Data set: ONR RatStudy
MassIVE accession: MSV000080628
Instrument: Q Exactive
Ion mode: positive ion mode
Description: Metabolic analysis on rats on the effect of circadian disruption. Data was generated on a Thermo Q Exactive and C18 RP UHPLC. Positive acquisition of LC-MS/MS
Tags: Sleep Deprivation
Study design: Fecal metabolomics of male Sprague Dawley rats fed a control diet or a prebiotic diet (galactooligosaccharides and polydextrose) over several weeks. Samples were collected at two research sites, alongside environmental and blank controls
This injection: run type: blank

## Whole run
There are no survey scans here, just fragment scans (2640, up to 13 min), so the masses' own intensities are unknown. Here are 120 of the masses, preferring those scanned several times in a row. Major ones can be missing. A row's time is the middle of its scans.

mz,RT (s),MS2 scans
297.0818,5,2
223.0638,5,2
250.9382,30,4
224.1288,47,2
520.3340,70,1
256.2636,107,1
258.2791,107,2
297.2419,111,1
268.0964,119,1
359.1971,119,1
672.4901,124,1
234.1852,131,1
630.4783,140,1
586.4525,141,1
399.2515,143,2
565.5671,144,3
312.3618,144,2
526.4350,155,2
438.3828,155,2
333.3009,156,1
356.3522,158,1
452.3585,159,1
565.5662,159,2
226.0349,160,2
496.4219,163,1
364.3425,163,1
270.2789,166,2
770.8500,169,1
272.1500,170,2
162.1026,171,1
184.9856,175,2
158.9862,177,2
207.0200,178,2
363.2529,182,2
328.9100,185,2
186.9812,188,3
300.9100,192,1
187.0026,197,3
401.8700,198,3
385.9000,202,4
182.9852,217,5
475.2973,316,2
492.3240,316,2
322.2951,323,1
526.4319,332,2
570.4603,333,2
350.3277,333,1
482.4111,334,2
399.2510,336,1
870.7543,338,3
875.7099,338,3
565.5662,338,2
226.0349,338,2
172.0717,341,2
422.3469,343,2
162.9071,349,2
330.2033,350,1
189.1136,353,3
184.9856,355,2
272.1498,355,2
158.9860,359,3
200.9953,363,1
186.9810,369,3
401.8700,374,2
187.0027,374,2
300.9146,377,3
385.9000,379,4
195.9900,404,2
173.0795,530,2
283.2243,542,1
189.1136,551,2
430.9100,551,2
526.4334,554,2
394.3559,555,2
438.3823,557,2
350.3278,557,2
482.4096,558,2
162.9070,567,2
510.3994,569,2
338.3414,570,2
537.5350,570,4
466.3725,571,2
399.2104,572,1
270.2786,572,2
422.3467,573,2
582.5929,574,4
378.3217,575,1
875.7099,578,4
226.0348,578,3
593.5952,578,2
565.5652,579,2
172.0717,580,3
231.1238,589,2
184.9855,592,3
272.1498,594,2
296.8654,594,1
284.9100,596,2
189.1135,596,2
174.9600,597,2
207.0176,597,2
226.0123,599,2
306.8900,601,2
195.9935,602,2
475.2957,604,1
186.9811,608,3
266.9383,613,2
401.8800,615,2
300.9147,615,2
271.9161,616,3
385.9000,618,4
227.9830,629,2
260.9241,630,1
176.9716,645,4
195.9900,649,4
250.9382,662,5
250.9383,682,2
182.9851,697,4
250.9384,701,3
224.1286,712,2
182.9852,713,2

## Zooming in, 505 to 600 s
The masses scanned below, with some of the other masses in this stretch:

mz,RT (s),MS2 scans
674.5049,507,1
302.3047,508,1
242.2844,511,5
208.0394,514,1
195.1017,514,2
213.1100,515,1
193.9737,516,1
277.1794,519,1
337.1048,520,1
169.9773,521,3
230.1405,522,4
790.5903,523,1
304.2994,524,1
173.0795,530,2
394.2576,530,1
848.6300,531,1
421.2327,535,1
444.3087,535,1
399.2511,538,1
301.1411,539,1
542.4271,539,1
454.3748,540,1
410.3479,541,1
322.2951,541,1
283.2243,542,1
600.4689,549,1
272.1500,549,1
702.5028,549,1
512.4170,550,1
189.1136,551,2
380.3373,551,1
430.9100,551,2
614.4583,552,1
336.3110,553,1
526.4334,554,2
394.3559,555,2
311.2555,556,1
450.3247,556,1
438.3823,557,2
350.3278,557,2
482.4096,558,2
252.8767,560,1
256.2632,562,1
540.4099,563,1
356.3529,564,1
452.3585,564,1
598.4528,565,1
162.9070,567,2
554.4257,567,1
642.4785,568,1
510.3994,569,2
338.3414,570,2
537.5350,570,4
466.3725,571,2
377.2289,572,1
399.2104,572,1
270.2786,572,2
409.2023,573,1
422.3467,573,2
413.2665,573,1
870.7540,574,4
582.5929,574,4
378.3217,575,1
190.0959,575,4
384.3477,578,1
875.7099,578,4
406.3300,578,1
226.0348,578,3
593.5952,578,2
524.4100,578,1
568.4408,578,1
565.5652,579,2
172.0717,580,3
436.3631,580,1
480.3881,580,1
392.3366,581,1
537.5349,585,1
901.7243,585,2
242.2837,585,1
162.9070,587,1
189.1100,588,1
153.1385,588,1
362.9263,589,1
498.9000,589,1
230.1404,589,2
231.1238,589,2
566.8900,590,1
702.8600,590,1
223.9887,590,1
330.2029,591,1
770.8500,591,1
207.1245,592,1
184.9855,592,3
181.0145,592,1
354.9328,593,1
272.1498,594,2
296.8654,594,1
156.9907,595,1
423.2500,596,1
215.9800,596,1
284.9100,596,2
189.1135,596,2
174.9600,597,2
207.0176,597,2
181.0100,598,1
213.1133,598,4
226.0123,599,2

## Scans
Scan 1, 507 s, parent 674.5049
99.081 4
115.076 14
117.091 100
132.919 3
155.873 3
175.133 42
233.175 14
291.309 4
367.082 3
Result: [M+NH4]+ of C33H68O12; probably PPG (11), CC(O)COC(C)COC(C)COC(C)COC(C)COC(C)COC(C)COC(C)COC(C)COC(C)COC(C)CO or a near isomer. Estimated probability 0.79.
Fragment ions: m/z 115.076 C6H11O2+; m/z 117.091 C6H13O2+; m/z 175.133 C9H19O3+; m/z 233.175 C12H25O4+
Possible structures for C33H68O12 [M+NH4]+ (probability): PPG (11), CC(O)COC(C)COC(C)COC(C)COC(C)COC(C)COC(C)COC(C)COC(C)COC(C)COC(C)CO (35%); none of these (65%)

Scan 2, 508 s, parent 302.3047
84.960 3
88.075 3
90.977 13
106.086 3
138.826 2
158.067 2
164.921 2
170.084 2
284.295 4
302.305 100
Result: Best ion formula, uncertain: C18H40NO2+.

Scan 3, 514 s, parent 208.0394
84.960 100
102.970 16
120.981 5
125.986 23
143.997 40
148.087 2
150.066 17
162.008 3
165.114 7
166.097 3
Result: Reads as calcium adduct ion (CaC7H10N3O2+). Estimated probability 0.80.

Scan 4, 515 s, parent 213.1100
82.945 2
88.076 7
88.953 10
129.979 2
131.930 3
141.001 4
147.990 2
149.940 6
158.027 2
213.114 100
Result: No annotation.

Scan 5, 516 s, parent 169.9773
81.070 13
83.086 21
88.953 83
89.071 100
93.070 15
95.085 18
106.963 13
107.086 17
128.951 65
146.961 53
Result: No annotation.

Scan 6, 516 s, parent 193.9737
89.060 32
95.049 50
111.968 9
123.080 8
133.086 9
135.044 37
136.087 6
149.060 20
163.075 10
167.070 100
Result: Not annotated.

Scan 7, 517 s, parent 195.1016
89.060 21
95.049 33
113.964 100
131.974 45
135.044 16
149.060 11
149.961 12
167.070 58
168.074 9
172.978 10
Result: C11H15O3+; most likely C11H14O3 as [M+H]+. No structure assigned.

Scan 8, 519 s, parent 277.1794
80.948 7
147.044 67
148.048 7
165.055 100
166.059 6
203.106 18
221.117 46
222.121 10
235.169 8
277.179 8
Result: [M+H]+ of C17H24O3; a weak lead is 3,5-Di-tert-butyl-4-hydroxycinnamic acid, (E)-, CC(C)(C)c1cc(C=CC(=O)O)cc(C(C)(C)C)c1O or something close to it. Estimated probability 0.52.
Fragment ions: m/z 147.044 C9H7O2+; m/z 165.055 C9H9O3+; m/z 203.106 C13H15O2+ (C4H10O lost); m/z 221.117 C13H17O3+ (C4H8 lost); m/z 235.169 C15H23O2+ (C2H2O lost); m/z 277.179 C17H25O3+ (precursor)
Possible structures for C17H24O3 [M+H]+ (probability): 3,5-Di-tert-butyl-4-hydroxycinnamic acid, (E)-, CC(C)(C)c1cc(C=CC(=O)O)cc(C(C)(C)C)c1O (40%); 6,8-ditert-butyl-2-hydroxy-2,3-dihydrochromen-4-one, CC(C)(C)c1cc2c(c(C(C)(C)C)c1)OC(O)CC2=O (4%); none of these (56%)

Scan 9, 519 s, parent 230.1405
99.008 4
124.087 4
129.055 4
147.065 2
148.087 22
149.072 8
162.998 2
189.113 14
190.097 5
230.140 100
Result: Best ion formula, uncertain: C12H16N5+. Estimated probability 0.81. Likely class: Diazines.
Fragment ions: m/z 124.087 C6H10N3+; m/z 148.087 C8H10N3+ (C4H6N2 lost); m/z 189.113 C10H13N4+ (C2H3N lost); m/z 230.140 C12H16N5+ (precursor)

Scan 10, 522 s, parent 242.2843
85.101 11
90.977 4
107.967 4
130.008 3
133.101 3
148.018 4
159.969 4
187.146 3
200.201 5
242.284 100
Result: The ion is C16H36N+.

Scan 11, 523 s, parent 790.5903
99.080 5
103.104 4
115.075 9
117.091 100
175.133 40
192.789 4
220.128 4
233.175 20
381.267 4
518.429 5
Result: [M+NH4]+ of C39H80O14; a weak lead is CC(O)COC(C)COC(C)COC(C)COC(C)COC(C)COC(C)COC(C)COC(C)COC(C)COC(C)COC(C)COC(C)CO or something close to it. Estimated probability 0.52. Likely class: Organooxygen compounds.
Fragment ions: m/z 99.080 C6H11O+; m/z 115.075 C6H11O2+; m/z 117.091 C6H13O2+; m/z 175.133 C9H19O3+; m/z 233.175 C12H25O4+
Possible structures for C39H80O14 [M+NH4]+ (probability): CC(O)COC(C)COC(C)COC(C)COC(C)COC(C)COC(C)COC(C)COC(C)COC(C)COC(C)COC(C)COC(C)CO (43%); none of these (57%)

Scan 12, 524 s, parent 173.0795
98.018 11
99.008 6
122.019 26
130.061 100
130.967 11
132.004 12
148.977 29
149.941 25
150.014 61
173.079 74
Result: Best ion formula, uncertain: C6H14NaO4+. This spectrum alone may not be enough to confirm it.

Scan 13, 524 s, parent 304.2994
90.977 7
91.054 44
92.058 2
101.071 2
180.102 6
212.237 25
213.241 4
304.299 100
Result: [M]+ of C21H38N: Benzododecinium, CCCCCCCCCCCC[N+](C)(C)Cc1ccccc1, or an isomer much like it. Estimated probability 0.90.
Fragment ions: m/z 91.054 C7H7+; m/z 212.237 C14H30N+ (C7H8 lost); m/z 304.299 C21H38N+ (precursor)
Possible structures for C21H38N [M]+ (probability): Benzododecinium, CCCCCCCCCCCC[N+](C)(C)Cc1ccccc1 (46%); none of these (54%)

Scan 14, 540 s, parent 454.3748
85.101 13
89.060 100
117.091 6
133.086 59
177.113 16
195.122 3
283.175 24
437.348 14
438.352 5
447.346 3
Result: C23H52NO7+; most likely C23H48O7 as [M+NH4]+. No structure assigned. Estimated probability 0.95. Likely class: Organooxygen compounds.
Fragment ions: m/z 85.101 C6H13+; m/z 89.060 C4H9O2+; m/z 117.091 C6H13O2+; m/z 133.086 C6H13O3+; m/z 177.113 C8H17O4+; m/z 283.175 C12H27O7+; m/z 437.348 C23H49O7+ (NH3 lost)
Possible structures for C23H48O7 [M+NH4]+ (probability): CCCCCCCCCCCOCCOCCOCCOCCOCCOCCO (13%); CCCCCCCCCC(C)OCCOCCOCCOCCOCCOCCO (in silico) (11%); CCCCCCC(CCCC)OCCOCCOCCOCCOCCOCCO (3%); CCCCCCCCC(CC)OCCOCCOCCOCCOCCOCCO (in silico) (3%); none of these (70%)

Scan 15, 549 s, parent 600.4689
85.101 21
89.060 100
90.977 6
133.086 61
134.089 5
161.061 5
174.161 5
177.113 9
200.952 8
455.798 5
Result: [M+NH4]+ of C30H62O10: Polidocanol, CCCCCCCCCCCCOCCOCCOCCOCCOCCOCCOCCOCCOCCO, or an isomer much like it. Estimated probability 0.94.
Fragment ions: m/z 85.101 C6H13+; m/z 89.060 C4H9O2+; m/z 133.086 C6H13O3+; m/z 177.113 C8H17O4+
Possible structures for C30H62O10 [M+NH4]+ (probability): Polidocanol, CCCCCCCCCCCCOCCOCCOCCOCCOCCOCCOCCOCCOCCO (42%); none of these (58%)

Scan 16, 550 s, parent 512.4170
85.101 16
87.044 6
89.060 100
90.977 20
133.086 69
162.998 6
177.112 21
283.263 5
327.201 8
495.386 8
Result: C26H58NO8+; most likely C26H54O8 as [M+NH4]+. No structure assigned. Estimated probability 0.96.
Fragment ions: m/z 85.101 C6H13+; m/z 87.044 C4H7O2+; m/z 89.060 C4H9O2+; m/z 133.086 C6H13O3+; m/z 177.112 C8H17O4+; m/z 327.201 C14H31O8+

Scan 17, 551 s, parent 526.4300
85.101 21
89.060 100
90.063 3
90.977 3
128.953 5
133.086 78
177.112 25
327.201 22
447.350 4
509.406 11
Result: C27H60NO8+; most likely C27H56O8 as [M+NH4]+. No structure assigned. Estimated probability 0.96.
Fragment ions: m/z 85.101 C6H13+; m/z 327.201 C14H31O8+; m/z 509.406 C27H57O8+ (NH3 lost)
Possible structures for C27H56O8 [M+NH4]+ (probability): CCCCCCCCCCCCCOCCOCCOCCOCCOCCOCCOCCO (19%); CCCCCCCCCCCC(C)OCCOCCOCCOCCOCCOCCOCCO (in silico) (10%); none of these (71%)

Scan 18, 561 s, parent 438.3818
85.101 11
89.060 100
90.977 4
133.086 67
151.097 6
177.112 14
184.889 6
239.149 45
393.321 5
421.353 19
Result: C23H52NO6+; most likely C23H48O6 as [M+NH4]+. No structure assigned. Estimated probability 0.98.
Fragment ions: m/z 85.101 C6H13+; m/z 151.097 C6H15O4+; m/z 239.149 C10H23O6+; m/z 393.321 C21H45O6+ (C2H7N lost); m/z 421.353 C23H49O6+ (NH3 lost)

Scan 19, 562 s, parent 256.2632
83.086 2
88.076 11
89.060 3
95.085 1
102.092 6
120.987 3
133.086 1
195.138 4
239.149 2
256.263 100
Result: C16H34NO+; most likely C16H33NO as [M+H]+. No structure assigned. Estimated probability 0.93.
Fragment ions: m/z 83.086 C6H11+; m/z 88.076 C4H10NO+; m/z 95.085 C7H11+; m/z 102.092 C5H12NO+; m/z 256.263 C16H34NO+ (precursor)
Possible structures for C16H33NO [M+H]+ (probability): Palmitamide, CCCCCCCCCCCCCCCC(N)=O (13%); none of these (87%)

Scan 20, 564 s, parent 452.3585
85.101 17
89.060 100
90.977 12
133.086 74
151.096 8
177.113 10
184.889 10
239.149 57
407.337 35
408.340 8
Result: C23H50NO7+; most likely C23H46O7 as [M+NH4]+. No structure assigned. Estimated probability 0.93.
Fragment ions: m/z 85.101 C6H13+; m/z 89.060 C4H9O2+; m/z 133.086 C6H13O3+; m/z 151.096 C6H15O4+; m/z 177.113 C8H17O4+; m/z 239.149 C10H23O6+; m/z 407.337 C22H47O6+ (CH3NO lost)
Possible structures for C23H46O7 [M+NH4]+ (probability): C=CCCCCCCCCCOCCOCCOCCOCCOCCOCCO (8%); CCCCCCCCCCCCOCCOCCOCCOCCOCCOC=O (in silico) (8%); none of these (84%)

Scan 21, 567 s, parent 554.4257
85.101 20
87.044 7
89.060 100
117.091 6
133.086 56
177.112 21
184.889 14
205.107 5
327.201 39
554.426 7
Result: C28H60NO9+; most likely C28H56O9 as [M+NH4]+. No structure assigned. Estimated probability 0.94. Likely class: Carboxylic acids and derivatives.
Fragment ions: m/z 85.101 C6H13+; m/z 87.044 C4H7O2+; m/z 89.060 C4H9O2+; m/z 117.091 C6H13O2+; m/z 133.086 C6H13O3+; m/z 177.112 C8H17O4+; m/z 205.107 C9H17O5+; m/z 327.201 C14H31O8+; m/z 554.426 C28H60NO9+ (precursor)
Possible structures for C28H56O9 [M+NH4]+ (probability): CCCCCCCCCCCCCOCCOCCOCCOCCOCCOCCOCCOC=O (in silico) (14%); none of these (86%)

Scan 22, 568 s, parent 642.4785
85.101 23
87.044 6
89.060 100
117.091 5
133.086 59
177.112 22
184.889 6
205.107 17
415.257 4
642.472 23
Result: C32H68NO11+; most likely C32H64O11 as [M+NH4]+. No structure assigned. Estimated probability 0.95.
Fragment ions: m/z 85.101 C6H13+; m/z 87.044 C4H7O2+; m/z 89.060 C4H9O2+; m/z 117.091 C6H13O2+; m/z 133.086 C6H13O3+; m/z 177.112 C8H17O4+; m/z 205.107 C9H17O5+; m/z 642.472 C32H68NO11+ (precursor)

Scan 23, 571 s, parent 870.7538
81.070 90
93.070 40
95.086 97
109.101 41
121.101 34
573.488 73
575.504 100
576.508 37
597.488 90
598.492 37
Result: Level 3: TG 52:5 | C55H96O6 | [M+NH4]+.
Fragment ions: m/z 81.070 C6H9+; m/z 93.070 C7H9+; m/z 95.086 C7H11+; m/z 109.101 C8H13+; m/z 121.101 C9H13+; m/z 573.488 C37H65O4+; m/z 575.504 C37H67O4+; m/z 597.488 C39H65O4+

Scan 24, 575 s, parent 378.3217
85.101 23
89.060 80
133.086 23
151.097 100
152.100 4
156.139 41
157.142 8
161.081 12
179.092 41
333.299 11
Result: The ion is C20H44NO5+. Estimated probability 0.99.
Fragment ions: m/z 85.101 C6H13+; m/z 151.097 C6H15O4+; m/z 156.139 C9H18NO+; m/z 161.081 C7H13O4+; m/z 179.092 C7H15O5+; m/z 333.299 C19H41O4+ (CH3NO lost)

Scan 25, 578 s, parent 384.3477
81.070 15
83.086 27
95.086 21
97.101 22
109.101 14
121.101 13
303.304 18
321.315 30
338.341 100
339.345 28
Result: C23H46NO3+; most likely C23H45NO3 as [M+H]+. No structure assigned. Estimated probability 0.98.
Fragment ions: m/z 81.070 C6H9+; m/z 83.086 C6H11+; m/z 95.086 C7H11+; m/z 97.101 C7H13+; m/z 109.101 C8H13+; m/z 121.101 C9H13+; m/z 303.304 C22H39+; m/z 321.315 C22H41O+ (CH5NO2 lost); m/z 338.341 C22H44NO+ (CH2O2 lost)

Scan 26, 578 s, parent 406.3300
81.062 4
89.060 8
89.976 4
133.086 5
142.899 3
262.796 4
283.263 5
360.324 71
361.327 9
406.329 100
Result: Appears at about the same time as scan 25, and the two masses fit one molecule, C23H45NO3, as [M+H]+ there and [M+Na]+ here. The ion is then C23H45NNaO3+.
Fragment ions: m/z 283.263 C18H35O2+; m/z 360.324 C22H43NNaO+ (CH2O2 lost); m/z 406.329 C23H45NNaO3+ (precursor)

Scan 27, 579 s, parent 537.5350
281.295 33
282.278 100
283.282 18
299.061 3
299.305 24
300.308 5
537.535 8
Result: [M+H]+ of C34H68N2O2; a weak lead is N-[2-(hexadecanoylamino)ethyl]hexadecanamide, CCCCCCCCCCCCCCCC(=O)NCCNC(=O)CCCCCCCCCCCCCCC or something close to it. Estimated probability 0.68.
Fragment ions: m/z 281.295 C18H37N2+; m/z 282.278 C18H36NO+; m/z 299.305 C18H39N2O+; m/z 537.535 C34H69N2O2+ (precursor)

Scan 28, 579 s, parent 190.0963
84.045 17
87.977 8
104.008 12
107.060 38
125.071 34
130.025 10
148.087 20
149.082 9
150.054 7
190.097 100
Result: Precursor loses C2H2O to 148.087.

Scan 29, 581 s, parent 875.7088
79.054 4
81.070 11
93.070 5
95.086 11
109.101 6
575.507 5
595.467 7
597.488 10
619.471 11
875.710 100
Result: Elutes with scan 23, and together they fit one molecule, C55H96O6, as [M+NH4]+ there and [M+Na]+ here. The ion is then C55H96NaO6+.
Fragment ions: m/z 79.054 C6H7+; m/z 81.070 C6H9+; m/z 93.070 C7H9+; m/z 95.086 C7H11+; m/z 109.101 C8H13+; m/z 595.467 C37H64NaO4+; m/z 619.471 C39H64NaO4+; m/z 875.710 C55H96NaO6+ (precursor)

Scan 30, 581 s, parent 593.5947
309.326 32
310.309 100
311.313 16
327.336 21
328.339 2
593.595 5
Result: The ion is C38H77N2O2+.

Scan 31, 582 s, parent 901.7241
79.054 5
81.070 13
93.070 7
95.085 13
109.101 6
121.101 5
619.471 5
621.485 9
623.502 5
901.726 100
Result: C57H98NaO6+; most likely C57H98O6 as [M+Na]+. No structure assigned. Estimated probability 0.93.
Fragment ions: m/z 79.054 C6H7+; m/z 81.070 C6H9+; m/z 93.070 C7H9+; m/z 95.085 C7H11+; m/z 109.101 C8H13+; m/z 121.101 C9H13+; m/z 621.485 C39H66NaO4+; m/z 901.726 C57H98NaO6+ (precursor)

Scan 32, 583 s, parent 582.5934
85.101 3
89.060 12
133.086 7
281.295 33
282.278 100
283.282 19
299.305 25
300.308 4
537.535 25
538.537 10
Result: Best ion formula, uncertain: C36H76N3O2+. Estimated probability 0.58.
Fragment ions: m/z 281.295 C18H37N2+; m/z 282.278 C18H36NO+; m/z 299.305 C18H39N2O+; m/z 537.535 C34H69N2O2+ (C2H7N lost)
Possible structures for C36H72N2O2 [M+NH4]+ (probability): N-[2-(hexadecanoylamino)ethyl]octadecanamide, CCCCCCCCCCCCCCCCCC(=O)NCCNC(=O)CCCCCCCCCCCCCCC (16%); none of these (84%)

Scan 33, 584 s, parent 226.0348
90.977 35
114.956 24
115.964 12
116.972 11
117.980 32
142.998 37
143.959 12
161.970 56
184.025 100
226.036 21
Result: Reads as inorganic or metal-containing ion. This scan alone may not settle the call. Estimated probability 0.74.

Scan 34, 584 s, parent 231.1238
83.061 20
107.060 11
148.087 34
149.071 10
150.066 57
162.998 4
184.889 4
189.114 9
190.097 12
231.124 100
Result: C12H15N4O+; most likely C12H14N4O as [M+H]+. No structure assigned. Estimated probability 0.86.
Fragment ions: m/z 83.061 C4H7N2+; m/z 107.060 C6H7N2+; m/z 148.087 C8H10N3+ (C4H5NO lost); m/z 149.071 C8H9N2O+ (C4H6N2 lost); m/z 150.066 C7H8N3O+ (C5H7N lost); m/z 189.114 C10H13N4+ (C2H2O lost); m/z 190.097 C10H12N3O+ (C2H3N lost); m/z 231.124 C12H15N4O+ (precursor)

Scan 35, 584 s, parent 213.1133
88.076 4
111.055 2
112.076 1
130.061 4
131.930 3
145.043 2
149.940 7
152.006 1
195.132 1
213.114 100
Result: Reads as inorganic or metal-containing ion. This scan alone may not settle the call. Estimated probability 0.78.

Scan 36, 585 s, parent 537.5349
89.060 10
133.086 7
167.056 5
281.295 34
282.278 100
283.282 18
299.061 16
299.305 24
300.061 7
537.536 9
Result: [M+H]+ of C34H68N2O2; a weak lead is N-[2-(hexadecanoylamino)ethyl]hexadecanamide, CCCCCCCCCCCCCCCC(=O)NCCNC(=O)CCCCCCCCCCCCCCC or something close to it. This scan alone may not settle the call. Estimated probability 0.62.
Fragment ions: m/z 281.295 C18H37N2+; m/z 282.278 C18H36NO+; m/z 299.305 C18H39N2O+; m/z 537.536 C34H69N2O2+ (precursor)

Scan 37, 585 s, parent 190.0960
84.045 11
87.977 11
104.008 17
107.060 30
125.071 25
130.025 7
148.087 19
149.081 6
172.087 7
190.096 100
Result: Unassigned.

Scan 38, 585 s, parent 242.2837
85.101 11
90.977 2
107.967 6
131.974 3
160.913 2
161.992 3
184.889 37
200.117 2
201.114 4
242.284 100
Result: The ion is C16H36N+.

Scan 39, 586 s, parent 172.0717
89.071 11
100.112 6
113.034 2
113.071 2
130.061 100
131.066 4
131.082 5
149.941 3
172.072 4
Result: C6H10N3O3+; most likely C6H9N3O3 as [M+H]+. No structure assigned. Estimated probability 0.96.
Fragment ions: m/z 89.071 C3H9N2O+ (C3HNO2 lost); m/z 130.061 C4H8N3O2+ (C2H2O lost); m/z 172.072 C6H10N3O3+ (precursor)
Possible structures for C6H9N3O3 [M+H]+ (probability): CC(=O)NC1CNC(=O)NC1=O (in silico) (9%); N-(4-methyl-2,5-dioxoimidazolidin-4-yl)acetamide, CC(=O)NC1(C)NC(=O)NC1=O (8%); N-[(2,5-dioxoimidazolidin-4-yl)methyl]acetamide, CC(=O)NCC1NC(=O)NC1=O (7%); N-(3-methyl-2,5-dioxoimidazolidin-4-yl)acetamide, CC(=O)NC1C(=O)NC(=O)N1C (5%); none of these (71%)

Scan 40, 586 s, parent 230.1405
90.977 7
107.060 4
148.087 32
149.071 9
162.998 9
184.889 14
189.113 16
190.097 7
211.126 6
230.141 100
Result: Best ion formula, uncertain: C12H16N5+. Estimated probability 0.81. Likely class: Diazines.
Fragment ions: m/z 107.060 C6H7N2+; m/z 148.087 C8H10N3+ (C4H6N2 lost); m/z 189.113 C10H13N4+ (C2H3N lost); m/z 230.141 C12H16N5+ (precursor)

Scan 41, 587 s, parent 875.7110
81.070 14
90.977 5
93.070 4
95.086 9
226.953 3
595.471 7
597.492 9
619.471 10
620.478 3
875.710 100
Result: This mass peaks at the same time as that of scan 23, and the two masses fit one molecule, C55H96O6, as [M+NH4]+ there and [M+Na]+ here. The ion is then C55H96NaO6+.
Fragment ions: m/z 81.070 C6H9+; m/z 93.070 C7H9+; m/z 95.086 C7H11+; m/z 619.471 C39H64NaO4+; m/z 620.478 C39H65NaO4+•; m/z 875.710 C55H96NaO6+ (precursor)

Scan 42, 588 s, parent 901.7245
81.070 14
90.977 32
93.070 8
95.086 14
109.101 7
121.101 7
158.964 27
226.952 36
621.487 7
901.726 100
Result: The ion is C57H98NaO6+.

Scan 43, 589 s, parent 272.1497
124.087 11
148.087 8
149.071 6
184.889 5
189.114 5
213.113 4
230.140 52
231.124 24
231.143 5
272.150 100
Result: Best ion formula, uncertain: C14H18N5O+. This ion alone may not settle the call. Estimated probability 0.81.
Fragment ions: m/z 124.087 C6H10N3+; m/z 148.087 C8H10N3+; m/z 149.071 C8H9N2O+; m/z 189.114 C10H13N4+ (C4H5NO lost); m/z 213.113 C12H13N4+ (C2H5NO lost); m/z 230.140 C12H16N5+ (C2H2O lost); m/z 231.124 C12H15N4O+ (C2H3N lost); m/z 272.150 C14H18N5O+ (precursor)

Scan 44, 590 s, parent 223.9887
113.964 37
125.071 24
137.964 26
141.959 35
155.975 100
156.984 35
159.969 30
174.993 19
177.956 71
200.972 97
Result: Reads as inorganic or metal-containing ion. Estimated probability 0.80.

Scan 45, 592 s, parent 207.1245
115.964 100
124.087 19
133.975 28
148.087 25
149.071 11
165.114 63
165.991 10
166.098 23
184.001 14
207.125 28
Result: The ion is C10H15N4O+.

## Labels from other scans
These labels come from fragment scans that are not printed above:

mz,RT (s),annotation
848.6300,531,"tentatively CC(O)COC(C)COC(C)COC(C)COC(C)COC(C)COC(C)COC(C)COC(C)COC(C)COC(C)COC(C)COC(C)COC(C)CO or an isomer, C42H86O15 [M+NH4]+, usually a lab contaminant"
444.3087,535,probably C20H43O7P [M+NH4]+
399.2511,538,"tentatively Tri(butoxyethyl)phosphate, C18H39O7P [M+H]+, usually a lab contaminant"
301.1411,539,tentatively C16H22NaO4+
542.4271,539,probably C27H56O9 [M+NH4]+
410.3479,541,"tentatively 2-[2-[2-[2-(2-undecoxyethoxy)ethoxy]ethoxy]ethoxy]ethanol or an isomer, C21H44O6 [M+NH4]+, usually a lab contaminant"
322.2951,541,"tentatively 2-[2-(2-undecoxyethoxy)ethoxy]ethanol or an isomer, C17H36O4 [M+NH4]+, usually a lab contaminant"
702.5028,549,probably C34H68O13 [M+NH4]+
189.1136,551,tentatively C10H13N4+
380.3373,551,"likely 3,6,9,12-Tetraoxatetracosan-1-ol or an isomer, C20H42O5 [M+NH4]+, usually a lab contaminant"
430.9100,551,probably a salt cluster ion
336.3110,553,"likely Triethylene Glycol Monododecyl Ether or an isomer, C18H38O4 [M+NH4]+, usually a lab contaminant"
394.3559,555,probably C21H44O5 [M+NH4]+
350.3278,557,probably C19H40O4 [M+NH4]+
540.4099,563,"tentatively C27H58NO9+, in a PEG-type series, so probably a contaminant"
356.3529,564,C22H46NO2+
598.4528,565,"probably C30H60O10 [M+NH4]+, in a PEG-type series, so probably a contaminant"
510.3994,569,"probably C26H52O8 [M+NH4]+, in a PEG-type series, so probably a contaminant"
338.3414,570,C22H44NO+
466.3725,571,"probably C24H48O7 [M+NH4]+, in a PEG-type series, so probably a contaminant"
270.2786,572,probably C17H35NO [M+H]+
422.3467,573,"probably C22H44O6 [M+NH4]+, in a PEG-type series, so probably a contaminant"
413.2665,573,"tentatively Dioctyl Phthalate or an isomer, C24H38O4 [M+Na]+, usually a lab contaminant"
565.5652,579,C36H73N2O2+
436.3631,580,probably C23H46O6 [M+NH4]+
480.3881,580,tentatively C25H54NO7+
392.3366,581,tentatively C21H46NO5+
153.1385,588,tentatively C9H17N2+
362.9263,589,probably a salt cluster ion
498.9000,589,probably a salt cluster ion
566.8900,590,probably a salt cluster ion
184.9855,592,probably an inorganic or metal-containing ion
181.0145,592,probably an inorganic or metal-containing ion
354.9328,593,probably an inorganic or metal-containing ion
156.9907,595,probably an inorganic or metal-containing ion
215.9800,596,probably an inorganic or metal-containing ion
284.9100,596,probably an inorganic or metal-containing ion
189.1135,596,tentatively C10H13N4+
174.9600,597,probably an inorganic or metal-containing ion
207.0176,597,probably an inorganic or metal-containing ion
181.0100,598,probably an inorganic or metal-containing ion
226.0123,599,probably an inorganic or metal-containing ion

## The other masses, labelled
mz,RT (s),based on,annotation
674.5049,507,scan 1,"likely PPG (11) or an isomer, C33H68O12 [M+NH4]+, usually a lab contaminant"
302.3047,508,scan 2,tentatively C18H40NO2+
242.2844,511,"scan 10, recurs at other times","probably C16H36N+ (perhaps background, or a peak's tail)"
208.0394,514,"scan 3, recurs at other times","probably a calcium adduct ion (perhaps background, or a peak's tail)"
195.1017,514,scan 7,probably C11H14O3 [M+H]+
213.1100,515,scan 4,unknown
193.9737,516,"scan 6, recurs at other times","unknown (perhaps background, or a peak's tail)"
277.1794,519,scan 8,"tentatively 3,5-Di-tert-butyl-4-hydroxycinnamic acid, (E)- or an isomer, C17H24O3 [M+H]+, usually a lab contaminant"
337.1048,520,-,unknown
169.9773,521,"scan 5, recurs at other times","unknown (perhaps background, or a peak's tail)"
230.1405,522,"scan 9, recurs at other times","tentatively C12H16N5+ (perhaps background, or a peak's tail)"
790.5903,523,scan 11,"tentatively CC(O)COC(C)COC(C)COC(C)COC(C)COC(C)COC(C)COC(C)COC(C)COC(C)COC(C)COC(C)COC(C)CO or an isomer, C39H80O14 [M+NH4]+, usually a lab contaminant"
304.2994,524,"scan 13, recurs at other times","Benzododecinium or an isomer, C21H38N [M]+, usually a lab contaminant (perhaps background, or a peak's tail)"
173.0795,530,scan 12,tentatively C6H14NaO4+
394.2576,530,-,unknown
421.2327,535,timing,"probably [M+Na]+ of the molecule that gives 399.2511 (tentatively Tri(butoxyethyl)phosphate), usually a lab contaminant"
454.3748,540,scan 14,probably C23H48O7 [M+NH4]+
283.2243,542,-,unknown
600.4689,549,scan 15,"Polidocanol or an isomer, C30H62O10 [M+NH4]+, usually a lab contaminant"
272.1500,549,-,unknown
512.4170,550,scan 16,"probably C26H54O8 [M+NH4]+, in a PEG-type series, so probably a contaminant"
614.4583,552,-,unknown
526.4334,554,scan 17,probably C27H56O8 [M+NH4]+
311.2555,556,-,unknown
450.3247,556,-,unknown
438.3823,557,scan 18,probably C23H48O6 [M+NH4]+
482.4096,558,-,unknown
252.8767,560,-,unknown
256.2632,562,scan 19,probably C16H33NO [M+H]+
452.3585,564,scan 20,"probably C23H46O7 [M+NH4]+, in a PEG-type series, so probably a contaminant"
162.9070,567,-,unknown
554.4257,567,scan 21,"probably C28H56O9 [M+NH4]+, in a PEG-type series, so probably a contaminant"
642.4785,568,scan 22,"probably C32H64O11 [M+NH4]+, in a PEG-type series, so probably a contaminant"
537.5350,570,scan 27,"tentatively N-[2-(hexadecanoylamino)ethyl]hexadecanamide or an isomer, C34H68N2O2 [M+H]+, usually a lab contaminant"
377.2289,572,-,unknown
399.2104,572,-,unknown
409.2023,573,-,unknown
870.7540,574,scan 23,"TG 52:5, C55H96O6 [M+NH4]+"
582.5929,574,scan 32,tentatively C36H76N3O2+
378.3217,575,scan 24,"C20H44NO5+, in a PEG-type series, so probably a contaminant"
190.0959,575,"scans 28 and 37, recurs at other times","unknown (perhaps background, or a peak's tail)"
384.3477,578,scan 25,probably C23H45NO3 [M+H]+
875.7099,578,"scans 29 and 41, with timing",probably [M+Na]+ of the molecule that gives 870.7540 (TG 52:5)
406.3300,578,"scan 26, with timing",probably [M+Na]+ of the molecule that gives 384.3477 (C23H45NO3)
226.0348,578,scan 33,probably an inorganic or metal-containing ion
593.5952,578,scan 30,probably C38H77N2O2+
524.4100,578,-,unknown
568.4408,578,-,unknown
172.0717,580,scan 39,probably C6H9N3O3 [M+H]+
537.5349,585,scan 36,"tentatively N-[2-(hexadecanoylamino)ethyl]hexadecanamide or an isomer, C34H68N2O2 [M+H]+, usually a lab contaminant"
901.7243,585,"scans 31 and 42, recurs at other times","probably C57H98O6 [M+Na]+ (perhaps background, or a peak's tail)"
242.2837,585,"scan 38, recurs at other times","probably C16H36N+ (perhaps background, or a peak's tail)"
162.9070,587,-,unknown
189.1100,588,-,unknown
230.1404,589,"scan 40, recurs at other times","tentatively C12H16N5+ (perhaps background, or a peak's tail)"
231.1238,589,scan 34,probably C12H14N4O [M+H]+
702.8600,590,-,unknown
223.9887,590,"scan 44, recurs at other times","probably an inorganic or metal-containing ion (perhaps background, or a peak's tail)"
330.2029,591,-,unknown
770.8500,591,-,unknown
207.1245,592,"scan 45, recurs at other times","probably C10H15N4O+ (perhaps background, or a peak's tail)"
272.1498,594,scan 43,tentatively C14H18N5O+
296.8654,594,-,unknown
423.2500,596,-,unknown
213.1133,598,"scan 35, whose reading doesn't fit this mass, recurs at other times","unknown (perhaps background, or a peak's tail)"

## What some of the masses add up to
- At 538 s, 2 masses probably come from one molecule, tentatively Tri(butoxyethyl)phosphate (C18H39O7P), usually a lab contaminant: 399.2511 [M+H]+ and 421.2327 [M+Na]+.
- At 574 s, 2 masses probably come from one molecule, TG 52:5 (C55H96O6): 870.7540 [M+NH4]+ and 875.7099 [M+Na]+.
- At 578 s, 2 masses probably come from one molecule, C23H45NO3: 384.3477 [M+H]+ and 406.3300 [M+Na]+.